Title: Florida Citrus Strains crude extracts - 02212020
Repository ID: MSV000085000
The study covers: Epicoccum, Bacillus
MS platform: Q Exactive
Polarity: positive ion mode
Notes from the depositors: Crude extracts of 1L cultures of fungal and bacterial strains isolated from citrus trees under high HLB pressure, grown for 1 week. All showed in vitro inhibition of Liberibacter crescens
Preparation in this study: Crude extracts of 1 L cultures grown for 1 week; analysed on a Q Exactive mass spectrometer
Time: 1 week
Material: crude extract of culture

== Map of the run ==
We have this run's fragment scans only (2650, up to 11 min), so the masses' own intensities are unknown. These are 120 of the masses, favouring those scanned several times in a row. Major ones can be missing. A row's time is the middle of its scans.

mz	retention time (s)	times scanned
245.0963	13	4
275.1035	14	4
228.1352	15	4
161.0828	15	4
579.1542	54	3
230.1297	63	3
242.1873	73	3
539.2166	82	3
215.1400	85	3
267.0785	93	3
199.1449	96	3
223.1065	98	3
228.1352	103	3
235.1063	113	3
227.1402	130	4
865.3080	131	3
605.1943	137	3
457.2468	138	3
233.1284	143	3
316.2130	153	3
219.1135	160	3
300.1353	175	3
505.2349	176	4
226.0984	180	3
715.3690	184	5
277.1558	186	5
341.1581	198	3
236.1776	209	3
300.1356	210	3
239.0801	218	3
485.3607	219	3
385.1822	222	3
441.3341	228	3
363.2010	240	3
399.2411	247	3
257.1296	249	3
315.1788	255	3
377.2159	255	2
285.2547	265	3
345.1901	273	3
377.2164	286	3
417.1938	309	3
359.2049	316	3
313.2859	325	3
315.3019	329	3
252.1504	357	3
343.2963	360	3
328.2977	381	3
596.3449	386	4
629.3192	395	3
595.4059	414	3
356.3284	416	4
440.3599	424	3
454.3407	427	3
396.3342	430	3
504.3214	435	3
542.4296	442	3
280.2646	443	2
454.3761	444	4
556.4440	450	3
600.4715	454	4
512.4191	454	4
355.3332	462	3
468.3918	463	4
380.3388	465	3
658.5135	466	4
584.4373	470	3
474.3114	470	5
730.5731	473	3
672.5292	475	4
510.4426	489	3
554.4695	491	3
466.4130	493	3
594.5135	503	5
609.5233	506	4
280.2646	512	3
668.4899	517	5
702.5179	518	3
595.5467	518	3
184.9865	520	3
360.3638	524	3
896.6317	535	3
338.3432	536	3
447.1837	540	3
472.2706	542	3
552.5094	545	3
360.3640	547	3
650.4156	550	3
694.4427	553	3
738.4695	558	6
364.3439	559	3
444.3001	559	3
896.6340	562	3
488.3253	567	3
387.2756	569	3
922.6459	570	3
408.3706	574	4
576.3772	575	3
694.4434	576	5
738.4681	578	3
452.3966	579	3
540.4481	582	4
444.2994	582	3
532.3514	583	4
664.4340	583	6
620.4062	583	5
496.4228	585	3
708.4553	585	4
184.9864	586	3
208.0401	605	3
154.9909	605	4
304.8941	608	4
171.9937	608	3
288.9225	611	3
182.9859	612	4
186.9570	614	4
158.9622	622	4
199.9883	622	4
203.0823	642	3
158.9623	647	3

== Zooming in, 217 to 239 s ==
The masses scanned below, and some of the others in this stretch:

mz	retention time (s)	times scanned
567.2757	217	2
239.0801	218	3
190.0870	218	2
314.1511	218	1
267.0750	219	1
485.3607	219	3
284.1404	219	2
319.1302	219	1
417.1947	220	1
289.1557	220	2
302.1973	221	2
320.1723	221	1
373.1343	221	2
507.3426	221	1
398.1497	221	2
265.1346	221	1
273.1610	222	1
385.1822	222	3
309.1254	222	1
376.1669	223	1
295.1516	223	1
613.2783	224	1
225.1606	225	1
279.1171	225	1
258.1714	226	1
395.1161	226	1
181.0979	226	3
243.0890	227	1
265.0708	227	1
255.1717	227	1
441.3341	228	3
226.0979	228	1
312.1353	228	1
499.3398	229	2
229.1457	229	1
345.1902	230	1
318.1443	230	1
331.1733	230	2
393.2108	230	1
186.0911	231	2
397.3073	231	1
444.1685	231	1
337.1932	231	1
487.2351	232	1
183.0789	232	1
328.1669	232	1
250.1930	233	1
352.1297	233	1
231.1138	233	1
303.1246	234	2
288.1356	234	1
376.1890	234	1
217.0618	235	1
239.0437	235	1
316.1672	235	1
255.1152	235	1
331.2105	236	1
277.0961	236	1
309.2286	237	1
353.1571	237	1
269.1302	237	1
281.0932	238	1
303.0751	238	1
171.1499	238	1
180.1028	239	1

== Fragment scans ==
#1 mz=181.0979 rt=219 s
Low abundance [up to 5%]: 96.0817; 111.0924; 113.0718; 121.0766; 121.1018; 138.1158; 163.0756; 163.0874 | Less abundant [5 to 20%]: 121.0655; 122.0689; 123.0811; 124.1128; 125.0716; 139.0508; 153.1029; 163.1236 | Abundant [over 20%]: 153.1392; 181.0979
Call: Ion formula C9H13N2O2+; adduct and structure open.

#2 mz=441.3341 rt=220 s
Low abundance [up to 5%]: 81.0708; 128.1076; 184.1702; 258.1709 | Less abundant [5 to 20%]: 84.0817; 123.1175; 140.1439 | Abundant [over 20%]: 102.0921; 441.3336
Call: Likely formula C24H44N2O5 ([M+H]+, ion C24H45N2O5+). Class: Piperidines.
Possible structures for C24H44N2O5 [M+H]+ (probability): CC1(C)CC(OC(=O)CCC(=O)OC2CC(C)(C)N(CCO)C(C)(C)C2)CC(C)(C)N1 (in silico): 0.16 | something else: 0.84
Peaks: m/z 84.0817 C5H10N+ | m/z 102.0921 C5H12NO+ | m/z 123.1175 C9H15+ | m/z 128.1076 C7H14NO+ | m/z 140.1439 C9H18N+ | m/z 258.1709 C13H24NO4+ | m/z 441.3336 C24H45N2O5+ precursor

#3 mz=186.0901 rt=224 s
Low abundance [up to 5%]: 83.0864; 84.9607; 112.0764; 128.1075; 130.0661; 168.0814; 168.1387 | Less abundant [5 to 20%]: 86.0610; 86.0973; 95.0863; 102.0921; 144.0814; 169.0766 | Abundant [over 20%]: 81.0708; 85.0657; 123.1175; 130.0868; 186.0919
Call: Fragments with one fitting formula: 144.0814 C10H10N+, 102.0921 C5H12NO+, 95.0863 C7H11+, 86.0973 C5H12N+, 86.0610 C4H8NO+, 85.0657 C5H9O+, 81.0708 C6H9+.

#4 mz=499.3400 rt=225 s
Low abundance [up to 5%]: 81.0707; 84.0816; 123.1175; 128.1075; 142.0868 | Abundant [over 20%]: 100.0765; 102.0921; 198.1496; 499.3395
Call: Formula candidates: C26H47N2O7+, score 0.74. Under C26H47N2O7+: fragment formulas: 198.1496 C11H20NO2+, 123.1175 C9H15+, 102.0921 C5H12NO+, 100.0765 C5H10NO+, 84.0816 C5H10N+, 81.0707 C6H9+.

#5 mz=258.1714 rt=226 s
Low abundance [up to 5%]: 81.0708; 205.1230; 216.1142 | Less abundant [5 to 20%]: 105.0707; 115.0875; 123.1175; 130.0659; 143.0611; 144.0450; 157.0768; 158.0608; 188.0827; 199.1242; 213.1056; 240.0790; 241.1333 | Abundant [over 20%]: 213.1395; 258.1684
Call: Fragments with one fitting formula: 157.0768 C10H9N2+, 143.0611 C9H7N2+, 123.1175 C9H15+, 81.0708 C6H9+.

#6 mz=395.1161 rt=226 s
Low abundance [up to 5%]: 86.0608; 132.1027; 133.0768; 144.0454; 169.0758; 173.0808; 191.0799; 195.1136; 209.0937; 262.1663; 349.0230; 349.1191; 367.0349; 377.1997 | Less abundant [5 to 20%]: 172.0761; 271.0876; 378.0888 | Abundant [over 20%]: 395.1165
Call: Likely formula C18H20N4O3S ([M+Na]+, ion C18H20N4NaO3S+). Class: Carboxylic acids and derivatives. This ion alone may not settle the call.
Peaks: m/z 86.0608 C4H8NO+ | m/z 132.1027 C6H14NO2+ | m/z 133.0768 C8H9N2+ | m/z 172.0761 C11H10NO+ | m/z 173.0808 C7H10N4Na+ | m/z 191.0799 C8H12N2NaO2+ | m/z 195.1136 C10H15N2O2+ | m/z 209.0937 C10H13N2O3+ | m/z 271.0876 C10H15N4O3S+ | m/z 395.1165 C18H20N4NaO3S+ precursor

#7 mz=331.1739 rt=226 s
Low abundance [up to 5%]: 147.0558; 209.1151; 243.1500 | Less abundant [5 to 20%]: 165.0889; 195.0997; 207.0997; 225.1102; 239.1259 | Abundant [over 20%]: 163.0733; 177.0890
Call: Ion formula probably C12H23N6O5+.
Possible structures (probability): COCN(COC)c1nc(NC=O)nc(N(COC)COC)n1 as [M+H]+: 0.08 | COCN(CO)c1nc(N(CO)COC)nc(N(CO)COC)n1 as [M+H-H2O]+: 0.06 | COCN(CO)c1nc(N(CO)CO)nc(N(COC)COC)n1 as [M+H-H2O]+: 0.03 | something else: 0.83
Peaks: m/z 163.0733 C6H7N6+ | m/z 165.0889 C6H9N6+ | m/z 177.0890 C7H9N6+ | m/z 195.0997 C7H11N6O+ | m/z 207.0997 C7H15N2O5+ | m/z 225.1102 C8H13N6O2+ | m/z 239.1259 C9H15N6O2+ (loss of C3H8O3)

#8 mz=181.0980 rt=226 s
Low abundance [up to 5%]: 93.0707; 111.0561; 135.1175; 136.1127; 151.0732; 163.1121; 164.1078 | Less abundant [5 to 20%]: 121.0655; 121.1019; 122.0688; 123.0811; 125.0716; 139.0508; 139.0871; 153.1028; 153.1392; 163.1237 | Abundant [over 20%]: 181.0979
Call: Ion formula C9H13N2O2+; adduct and structure open.
Peaks: m/z 93.0707 C7H9+ (loss of C2H4N2O2) | m/z 111.0561 C5H7N2O+ (loss of C4H6O) | m/z 121.0655 C8H9O+ (loss of CH4N2O) | m/z 123.0811 C8H11O+ (loss of CH2N2O) | m/z 125.0716 C6H9N2O+ (loss of C3H4O) | m/z 139.0508 C6H7N2O2+ (loss of C3H6) | m/z 139.0871 C7H11N2O+ (loss of C2H2O) | m/z 153.1028 C8H13N2O+ (loss of CO) | m/z 181.0979 C9H13N2O2+ precursor

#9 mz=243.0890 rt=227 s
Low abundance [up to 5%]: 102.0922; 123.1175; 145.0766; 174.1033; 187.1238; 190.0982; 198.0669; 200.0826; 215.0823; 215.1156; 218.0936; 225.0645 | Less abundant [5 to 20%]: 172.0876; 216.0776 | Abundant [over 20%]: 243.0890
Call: [M+H]+ of lumichrome (C12H10N4O2); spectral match. n1c(O)nc2nc3cc(C)c(C)cc3nc2c1O. Belongs to Organoheterocyclic compounds / Pteridines and derivatives.
Peaks: m/z 145.0766 C9H9N2+ (loss of C3H2N2O2) | m/z 172.0876 C10H10N3+ (loss of C2HNO2) | m/z 198.0669 C11H8N3O+ (loss of CH3NO) | m/z 200.0826 C11H10N3O+ (loss of HNCO) | m/z 216.0776 C11H10N3O2+ (loss of HCN) | m/z 243.0890 C12H11N4O2+ precursor

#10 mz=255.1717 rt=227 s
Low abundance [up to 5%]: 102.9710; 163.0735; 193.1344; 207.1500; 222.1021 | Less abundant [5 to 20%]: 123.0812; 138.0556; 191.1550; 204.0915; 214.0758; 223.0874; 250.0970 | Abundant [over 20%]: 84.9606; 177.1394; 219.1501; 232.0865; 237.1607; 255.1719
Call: Ion formula probably C13H23N2O3+.
Peaks: m/z 123.0812 C8H11O+ | m/z 138.0556 C7H8NO2+ | m/z 177.1394 C11H17N2+ (loss of C2H6O3) | m/z 191.1550 C12H19N2+ (loss of CH2O2 + H2O) | m/z 193.1344 C11H17N2O+ (loss of C2H6O2) | m/z 207.1500 C12H19N2O+ (loss of CH4O2) | m/z 219.1501 C13H19N2O+ (loss of 2 H2O) | m/z 237.1607 C13H21N2O2+ (loss of H2O) | m/z 255.1719 C13H23N2O3+ precursor

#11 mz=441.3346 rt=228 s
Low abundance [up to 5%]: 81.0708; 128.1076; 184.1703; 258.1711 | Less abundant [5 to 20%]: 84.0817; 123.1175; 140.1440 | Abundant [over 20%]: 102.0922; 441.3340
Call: Likely formula C24H44N2O5 ([M+H]+, ion C24H45N2O5+). Class: Piperidines.
Possible structures for C24H44N2O5 [M+H]+ (probability): CC1(C)CC(OC(=O)CCC(=O)OC2CC(C)(C)N(CCO)C(C)(C)C2)CC(C)(C)N1 (in silico): 0.16 | something else: 0.84
Peaks: m/z 84.0817 C5H10N+ | m/z 102.0922 C5H12NO+ | m/z 123.1175 C9H15+ | m/z 140.1440 C9H18N+ | m/z 184.1703 C11H22NO+ | m/z 258.1711 C13H24NO4+ | m/z 441.3340 C24H45N2O5+ precursor

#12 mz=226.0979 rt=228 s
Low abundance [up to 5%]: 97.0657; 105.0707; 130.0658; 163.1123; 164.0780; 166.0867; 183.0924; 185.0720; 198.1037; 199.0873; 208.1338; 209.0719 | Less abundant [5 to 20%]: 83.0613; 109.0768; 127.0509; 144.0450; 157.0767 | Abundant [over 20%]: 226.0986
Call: Ion formula probably C13H12N3O+.
Peaks: m/z 83.0613 C4H7N2+ | m/z 105.0707 C8H9+ | m/z 130.0658 C9H8N+ (loss of C4H4N2O) | m/z 144.0450 C9H6NO+ (loss of C4H6N2) | m/z 157.0767 C10H9N2+ (loss of C3H3NO) | m/z 183.0924 C12H11N2+ (loss of HNCO) | m/z 185.0720 C11H9N2O+ (loss of C2H3N) | m/z 198.1037 C12H12N3+ (loss of CO) | m/z 199.0873 C12H11N2O+ (loss of HCN) | m/z 209.0719 C13H9N2O+ (loss of NH3) | m/z 226.0986 C13H12N3O+ precursor

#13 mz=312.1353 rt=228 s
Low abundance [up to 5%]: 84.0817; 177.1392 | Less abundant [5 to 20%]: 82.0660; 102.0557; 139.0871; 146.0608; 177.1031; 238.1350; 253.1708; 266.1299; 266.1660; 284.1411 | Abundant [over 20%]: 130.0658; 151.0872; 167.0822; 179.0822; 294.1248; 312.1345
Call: Likely formula C17H17N3O3 ([M+H]+, ion C17H18N3O3+).
Peaks: m/z 82.0660 C5H8N+ | m/z 84.0817 C5H10N+ | m/z 102.0557 C4H8NO2+ | m/z 130.0658 C9H8N+ | m/z 139.0871 C7H11N2O+ | m/z 146.0608 C9H8NO+ | m/z 151.0872 C8H11N2O+ | m/z 167.0822 C8H11N2O2+ | m/z 177.1031 C10H13N2O+ | m/z 179.0822 C9H11N2O2+ | m/z 238.1350 C15H16N3+ (loss of C2H2O3) | m/z 266.1299 C16H16N3O+ (loss of CH2O2) | m/z 284.1411 C16H18N3O2+ (loss of CO) | m/z 294.1248 C17H16N3O2+ (loss of H2O) | m/z 312.1345 C17H18N3O3+ precursor

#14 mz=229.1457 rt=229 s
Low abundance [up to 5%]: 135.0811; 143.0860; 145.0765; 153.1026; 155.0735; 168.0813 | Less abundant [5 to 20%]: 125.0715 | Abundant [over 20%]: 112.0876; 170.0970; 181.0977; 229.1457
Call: Likely formula C13H16N4 ([M+H]+, ion C13H17N4+). Class: Indoles and derivatives.
Peaks: m/z 112.0876 C5H10N3+ | m/z 143.0860 C11H11+ (loss of C2H6N4) | m/z 170.0970 C12H12N+ (loss of CH5N3) | m/z 229.1457 C13H17N4+ precursor

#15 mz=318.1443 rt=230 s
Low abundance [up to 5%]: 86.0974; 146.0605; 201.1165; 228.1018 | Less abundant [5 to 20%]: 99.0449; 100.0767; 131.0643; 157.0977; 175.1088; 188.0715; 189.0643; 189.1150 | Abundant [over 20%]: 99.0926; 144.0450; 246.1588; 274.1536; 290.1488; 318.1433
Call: Ion formula probably C14H21N3NaO4+.
Peaks: m/z 86.0974 C5H12N+ | m/z 99.0449 C5H7O2+ | m/z 99.0926 C5H11N2+ | m/z 100.0767 C5H10NO+ | m/z 144.0450 C9H6NO+ | m/z 146.0605 C9H8NO+ | m/z 157.0977 C7H13N2O2+ | m/z 175.1088 C7H15N2O3+ | m/z 188.0715 C11H10NO2+ | m/z 189.0643 C8H10N2NaO2+ | m/z 246.1588 C12H21N3NaO+ (loss of C2O3) | m/z 274.1536 C13H21N3NaO2+ (loss of CO2) | m/z 290.1488 C13H21N3NaO3+ (loss of CO) | m/z 318.1433 C14H21N3NaO4+ precursor

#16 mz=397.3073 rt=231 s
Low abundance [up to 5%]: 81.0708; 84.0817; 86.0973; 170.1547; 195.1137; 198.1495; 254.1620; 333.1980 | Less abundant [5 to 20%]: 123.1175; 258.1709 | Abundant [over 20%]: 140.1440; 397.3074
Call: Likely formula C22H40N2O4 ([M+H]+, ion C22H41N2O4+). Class: Fatty Acyls.
Peaks: m/z 81.0708 C6H9+ | m/z 84.0817 C5H10N+ | m/z 86.0973 C5H12N+ | m/z 123.1175 C9H15+ | m/z 140.1440 C9H18N+ | m/z 195.1137 C10H15N2O2+ | m/z 198.1495 C11H20NO2+ | m/z 258.1709 C13H24NO4+ | m/z 397.3074 C22H41N2O4+ precursor

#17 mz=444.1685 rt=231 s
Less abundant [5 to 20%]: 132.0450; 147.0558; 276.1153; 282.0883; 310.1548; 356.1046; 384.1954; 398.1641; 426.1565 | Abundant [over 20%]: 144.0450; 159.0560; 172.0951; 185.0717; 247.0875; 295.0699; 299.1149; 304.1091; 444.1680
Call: Likely formula C24H21N5O4 ([M+H]+, ion C24H22N5O4+).
Peaks: m/z 132.0450 C8H6NO+ | m/z 144.0450 C9H6NO+ | m/z 147.0558 C8H7N2O+ | m/z 159.0560 C9H7N2O+ | m/z 185.0717 C11H9N2O+ | m/z 247.0875 C16H11N2O+ | m/z 276.1153 C17H14N3O+ | m/z 282.0883 C15H12N3O3+ | m/z 299.1149 C15H15N4O3+ | m/z 304.1091 C18H14N3O2+ | m/z 356.1046 C21H14N3O3+ (loss of C3H8N2O) | m/z 398.1641 C23H20N5O2+ (loss of CH2O2) | m/z 444.1680 C24H22N5O4+ precursor

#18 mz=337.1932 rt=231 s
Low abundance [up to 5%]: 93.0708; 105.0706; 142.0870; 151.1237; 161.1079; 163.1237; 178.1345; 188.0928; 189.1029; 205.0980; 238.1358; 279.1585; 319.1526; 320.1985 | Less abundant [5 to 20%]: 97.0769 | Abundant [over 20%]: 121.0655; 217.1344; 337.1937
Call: Ion formula C21H25N2O2+; adduct and structure open.
Peaks: m/z 93.0708 C7H9+ | m/z 97.0769 C5H9N2+ | m/z 105.0706 C8H9+ | m/z 121.0655 C8H9O+ | m/z 142.0870 C7H12NO2+ | m/z 151.1237 C9H15N2+ | m/z 161.1079 C10H13N2+ | m/z 163.1237 C10H15N2+ | m/z 189.1029 C11H13N2O+ | m/z 205.0980 C11H13N2O2+ | m/z 217.1344 C13H17N2O+ | m/z 337.1937 C21H25N2O2+ precursor

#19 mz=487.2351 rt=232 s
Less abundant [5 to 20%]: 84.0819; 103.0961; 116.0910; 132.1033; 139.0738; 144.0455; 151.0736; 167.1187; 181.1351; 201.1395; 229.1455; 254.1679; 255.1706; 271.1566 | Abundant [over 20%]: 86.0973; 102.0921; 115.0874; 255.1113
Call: Fragments with one fitting formula: 167.1187 C9H15N2O+, 115.0874 C5H11N2O+, 102.0921 C5H12NO+, 86.0973 C5H12N+. Commonly read as 86.0973 (leucine or isoleucine immonium), though other structures fit.

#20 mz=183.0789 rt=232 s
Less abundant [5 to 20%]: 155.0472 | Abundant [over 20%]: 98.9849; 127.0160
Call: C6H15O4P, seen as [M+H]+; assigned to Triethyl phosphate, CCOP(=O)(OCC)OCC. Class: Organic phosphoric acids and derivatives.
Possible structures for C6H15O4P [M+H]+ (probability): Triethyl phosphate, CCOP(=O)(OCC)OCC: 0.98 | something else: 0.02
Peaks: m/z 98.9849 H4O4P+ (loss of C6H12) | m/z 127.0160 C2H8O4P+ (loss of C4H8) | m/z 155.0472 C4H12O4P+ (loss of C2H4)

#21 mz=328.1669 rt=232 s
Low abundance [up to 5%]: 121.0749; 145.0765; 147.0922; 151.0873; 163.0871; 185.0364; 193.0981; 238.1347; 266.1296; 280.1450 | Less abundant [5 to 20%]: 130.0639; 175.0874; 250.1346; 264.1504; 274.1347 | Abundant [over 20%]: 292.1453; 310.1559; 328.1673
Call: Likely formula C18H21N3O3 ([M+H]+, ion C18H22N3O3+).
Peaks: m/z 145.0765 C9H9N2+ | m/z 147.0922 C9H11N2+ | m/z 151.0873 C8H11N2O+ | m/z 163.0871 C9H11N2O+ | m/z 175.0874 C10H11N2O+ | m/z 193.0981 C10H13N2O2+ | m/z 238.1347 C15H16N3+ (loss of C3H6O3) | m/z 250.1346 C16H16N3+ (loss of C2H6O3) | m/z 264.1504 C17H18N3+ (loss of CH2O2 + H2O) | m/z 266.1296 C16H16N3O+ (loss of C2H6O2) | m/z 274.1347 C18H16N3+ (loss of 3 H2O) | m/z 280.1450 C17H18N3O+ (loss of CH4O2) | m/z 292.1453 C18H18N3O+ (loss of 2 H2O) | m/z 310.1559 C18H20N3O2+ (loss of H2O) | m/z 328.1673 C18H22N3O3+ precursor

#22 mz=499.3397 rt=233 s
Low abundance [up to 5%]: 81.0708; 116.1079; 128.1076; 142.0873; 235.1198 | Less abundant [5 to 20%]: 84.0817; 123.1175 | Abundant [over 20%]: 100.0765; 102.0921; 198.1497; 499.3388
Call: Formula candidates: C26H47N2O7+, score 0.77. Under C26H47N2O7+: fragment formulas: 235.1198 C10H19O6+, 198.1497 C11H20NO2+, 123.1175 C9H15+, 102.0921 C5H12NO+, 100.0765 C5H10NO+, 84.0817 C5H10N+, 81.0708 C6H9+.

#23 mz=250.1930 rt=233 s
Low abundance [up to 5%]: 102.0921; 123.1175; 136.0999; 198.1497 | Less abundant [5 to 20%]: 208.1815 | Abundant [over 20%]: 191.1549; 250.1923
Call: Likely formula C14H23N3O ([M+H]+, ion C14H24N3O+).
Possible structures for C14H23N3O [M+H]+ (probability): CC(=O)NCCCCCc1nc(C)c(C)nc1C (in silico): 0.15 | something else: 0.85
Peaks: m/z 102.0921 C5H12NO+ | m/z 191.1549 C12H19N2+ (loss of C2H5NO) | m/z 208.1815 C12H22N3+ (loss of C2H2O) | m/z 250.1923 C14H24N3O+ precursor

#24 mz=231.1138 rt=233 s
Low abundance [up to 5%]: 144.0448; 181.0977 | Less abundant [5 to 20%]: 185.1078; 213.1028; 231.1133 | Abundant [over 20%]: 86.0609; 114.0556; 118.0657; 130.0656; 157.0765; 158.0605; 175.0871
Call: Ion formula C13H15N2O2+; adduct and structure open. Class: Indoles and derivatives.
Peaks: m/z 86.0609 C4H8NO+ | m/z 114.0556 C5H8NO2+ | m/z 118.0657 C8H8N+ | m/z 130.0656 C9H8N+ | m/z 157.0765 C10H9N2+ (loss of C3H6O2) | m/z 158.0605 C10H8NO+ (loss of C3H7NO) | m/z 175.0871 C10H11N2O+ (loss of C3H4O) | m/z 185.1078 C12H13N2+ (loss of CH2O2) | m/z 213.1028 C13H13N2O+ (loss of H2O) | m/z 231.1133 C13H15N2O2+ precursor

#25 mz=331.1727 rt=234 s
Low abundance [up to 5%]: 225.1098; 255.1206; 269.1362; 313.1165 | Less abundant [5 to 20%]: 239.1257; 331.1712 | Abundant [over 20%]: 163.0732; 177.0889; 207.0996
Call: Ion formula probably C12H23N6O5+.
Possible structures (probability): COCN(COC)c1nc(NC=O)nc(N(COC)COC)n1 as [M+H]+: 0.08 | COCN(CO)c1nc(N(CO)COC)nc(N(CO)COC)n1 as [M+H-H2O]+: 0.06 | COCN(CO)c1nc(N(CO)CO)nc(N(COC)COC)n1 as [M+H-H2O]+: 0.03 | something else: 0.83
Peaks: m/z 207.0996 C7H15N2O5+ | m/z 225.1098 C8H13N6O2+ | m/z 239.1257 C9H15N6O2+ (loss of C3H8O3) | m/z 331.1712 C12H23N6O5+ precursor

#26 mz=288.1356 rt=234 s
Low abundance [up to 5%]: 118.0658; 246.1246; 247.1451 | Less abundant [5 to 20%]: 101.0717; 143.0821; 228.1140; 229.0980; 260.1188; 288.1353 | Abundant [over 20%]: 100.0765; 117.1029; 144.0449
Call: Ion formula C15H18N3O3+; adduct and structure open. Class: Indoles and derivatives.
Peaks: m/z 100.0765 C5H10NO+ | m/z 101.0717 C4H9N2O+ | m/z 117.1029 C5H13N2O+ | m/z 143.0821 C6H11N2O2+ | m/z 144.0449 C9H6NO+ | m/z 228.1140 C13H14N3O+ (loss of C2H4O2) | m/z 229.0980 C13H13N2O2+ (loss of C2H5NO) | m/z 288.1353 C15H18N3O3+ precursor

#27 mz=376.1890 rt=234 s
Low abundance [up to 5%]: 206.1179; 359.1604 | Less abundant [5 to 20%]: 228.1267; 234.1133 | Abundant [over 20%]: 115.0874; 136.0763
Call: Fragments with one fitting formula: 136.0763 C8H10NO+, 115.0874 C5H11N2O+. Commonly read as 136.0763 (tyrosine immonium), though other structures fit. Formula candidates: C19H26N3O5+, score 0.41.

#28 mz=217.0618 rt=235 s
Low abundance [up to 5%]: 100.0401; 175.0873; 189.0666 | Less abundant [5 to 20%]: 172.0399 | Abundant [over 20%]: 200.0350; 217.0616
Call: Ion formula C11H9N2O3+; adduct and structure open.
Peaks: m/z 172.0399 C10H6NO2+ (loss of CH3NO) | m/z 189.0666 C10H9N2O2+ (loss of CO) | m/z 200.0350 C11H6NO3+ (loss of NH3) | m/z 217.0616 C11H9N2O3+ precursor

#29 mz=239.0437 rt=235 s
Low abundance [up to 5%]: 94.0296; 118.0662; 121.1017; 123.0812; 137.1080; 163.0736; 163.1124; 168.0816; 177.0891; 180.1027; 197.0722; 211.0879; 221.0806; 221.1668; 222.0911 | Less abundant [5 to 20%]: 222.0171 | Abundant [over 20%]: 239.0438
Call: Ion formula C11H8N2NaO3+; adduct and structure open. This ion alone may not settle the call.
Peaks: m/z 94.0296 C5H4NO+ | m/z 118.0662 C8H8N+ | m/z 239.0438 C11H8N2NaO3+ precursor

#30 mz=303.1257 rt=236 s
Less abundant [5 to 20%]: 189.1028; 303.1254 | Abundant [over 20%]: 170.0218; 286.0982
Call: Formula candidates: C18H15N4O+, score 0.83. Top candidate: [M+H]+ of C18H14N4O.

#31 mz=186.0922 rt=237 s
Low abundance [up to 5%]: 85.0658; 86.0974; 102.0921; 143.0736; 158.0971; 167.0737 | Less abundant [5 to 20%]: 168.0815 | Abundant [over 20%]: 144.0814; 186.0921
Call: Likely formula C12H11NO ([M+H]+, ion C12H12NO+). Class: Indoles and derivatives.
Peaks: m/z 144.0814 C10H10N+ (loss of C2H2O) | m/z 158.0971 C11H12N+ (loss of CO) | m/z 168.0815 C12H10N+ (loss of H2O) | m/z 186.0921 C12H12NO+ precursor

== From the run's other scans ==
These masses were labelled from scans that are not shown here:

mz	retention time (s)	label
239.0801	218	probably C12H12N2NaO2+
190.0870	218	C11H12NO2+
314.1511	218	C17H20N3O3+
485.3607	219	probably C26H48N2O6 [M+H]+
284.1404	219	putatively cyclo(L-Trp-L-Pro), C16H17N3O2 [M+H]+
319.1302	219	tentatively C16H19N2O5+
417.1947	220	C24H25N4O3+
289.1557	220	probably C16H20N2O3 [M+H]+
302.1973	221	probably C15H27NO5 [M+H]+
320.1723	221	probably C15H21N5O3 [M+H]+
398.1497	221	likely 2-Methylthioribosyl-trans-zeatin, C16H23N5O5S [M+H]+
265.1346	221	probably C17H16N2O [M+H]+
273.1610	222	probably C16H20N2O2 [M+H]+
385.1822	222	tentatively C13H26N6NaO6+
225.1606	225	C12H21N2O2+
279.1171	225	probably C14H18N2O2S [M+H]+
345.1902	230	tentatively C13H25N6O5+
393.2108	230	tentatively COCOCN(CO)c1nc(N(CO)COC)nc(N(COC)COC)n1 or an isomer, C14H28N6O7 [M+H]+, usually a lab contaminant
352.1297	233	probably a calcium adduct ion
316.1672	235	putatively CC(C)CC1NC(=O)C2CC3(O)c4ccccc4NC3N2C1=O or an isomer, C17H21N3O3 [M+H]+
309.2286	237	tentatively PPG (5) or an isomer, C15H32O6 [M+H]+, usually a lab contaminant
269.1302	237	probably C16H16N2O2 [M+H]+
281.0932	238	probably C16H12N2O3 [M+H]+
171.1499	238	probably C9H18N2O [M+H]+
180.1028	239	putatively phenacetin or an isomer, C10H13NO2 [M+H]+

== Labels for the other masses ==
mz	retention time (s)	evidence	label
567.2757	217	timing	probably [2M+H]+ of the molecule that gives 284.1404 (putatively cyclo(L-Trp-L-Pro))
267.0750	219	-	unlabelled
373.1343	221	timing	probably [M+H]+ of the molecule that gives 395.1161 (C18H20N4O3S)
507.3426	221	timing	probably [M+Na]+ of the molecule that gives 485.3607 (C26H48N2O6)
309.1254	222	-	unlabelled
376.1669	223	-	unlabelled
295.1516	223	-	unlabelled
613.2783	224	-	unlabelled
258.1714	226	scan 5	unlabelled
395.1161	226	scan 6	probably C18H20N4O3S [M+Na]+
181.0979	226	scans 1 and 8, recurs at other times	probably C9H13N2O2+ (perhaps background, or a peak's tail)
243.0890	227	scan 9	putatively lumichrome, C12H10N4O2 [M+H]+
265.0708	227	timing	probably [M+Na]+ of the molecule that gives 243.0890 (putatively lumichrome)
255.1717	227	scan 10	tentatively C13H23N2O3+
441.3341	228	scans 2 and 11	probably C24H44N2O5 [M+H]+
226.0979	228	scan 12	tentatively C13H12N3O+
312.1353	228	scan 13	probably C17H17N3O3 [M+H]+
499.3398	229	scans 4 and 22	unlabelled
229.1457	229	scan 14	probably C13H16N4 [M+H]+
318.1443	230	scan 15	tentatively C14H21N3NaO4+
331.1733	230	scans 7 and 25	tentatively C12H23N6O5+
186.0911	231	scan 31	probably C12H11NO [M+H]+
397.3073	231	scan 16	probably C22H40N2O4 [M+H]+
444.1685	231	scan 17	probably C24H21N5O4 [M+H]+
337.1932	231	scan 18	C21H25N2O2+
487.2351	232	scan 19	unlabelled
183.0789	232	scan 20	Triethyl phosphate, C6H15O4P [M+H]+, usually a lab contaminant
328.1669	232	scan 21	probably C18H21N3O3 [M+H]+
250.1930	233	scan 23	probably C14H23N3O [M+H]+
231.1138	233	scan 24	C13H15N2O2+
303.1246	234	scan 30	unlabelled
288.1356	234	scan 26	C15H18N3O3+
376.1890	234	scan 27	unlabelled
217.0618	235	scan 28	C11H9N2O3+
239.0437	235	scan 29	probably C11H8N2NaO3+
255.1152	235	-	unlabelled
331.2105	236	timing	probably [M+Na]+ of the molecule that gives 309.2286 (tentatively PPG (5) or an isomer), usually a lab contaminant
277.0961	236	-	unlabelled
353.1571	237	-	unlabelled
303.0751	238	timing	probably [M+Na]+ of the molecule that gives 281.0932 (C16H12N2O3)

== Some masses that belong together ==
- At 219 s, 2 masses probably come from one molecule, C26H48N2O6: 485.3607 [M+H]+ and 507.3426 [M+Na]+.
- At 219 s, 2 masses probably come from one molecule, putatively cyclo(L-Trp-L-Pro) (C16H17N3O2): 284.1404 [M+H]+ and 567.2757 [2M+H]+.
- At 226 s, 2 masses probably come from one molecule, C18H20N4O3S: 395.1161 [M+Na]+ and 373.1343 [M+H]+.
- At 227 s, 2 masses probably come from one molecule, putatively lumichrome (C12H10N4O2): 243.0890 [M+H]+ and 265.0708 [M+Na]+.
- At 237 s, 2 masses probably come from one molecule, tentatively PPG (5) or an isomer (C15H32O6), usually a lab contaminant: 309.2286 [M+H]+ and 331.2105 [M+Na]+.
- At 238 s, 2 masses probably come from one molecule, C16H12N2O3: 281.0932 [M+H]+ and 303.0751 [M+Na]+.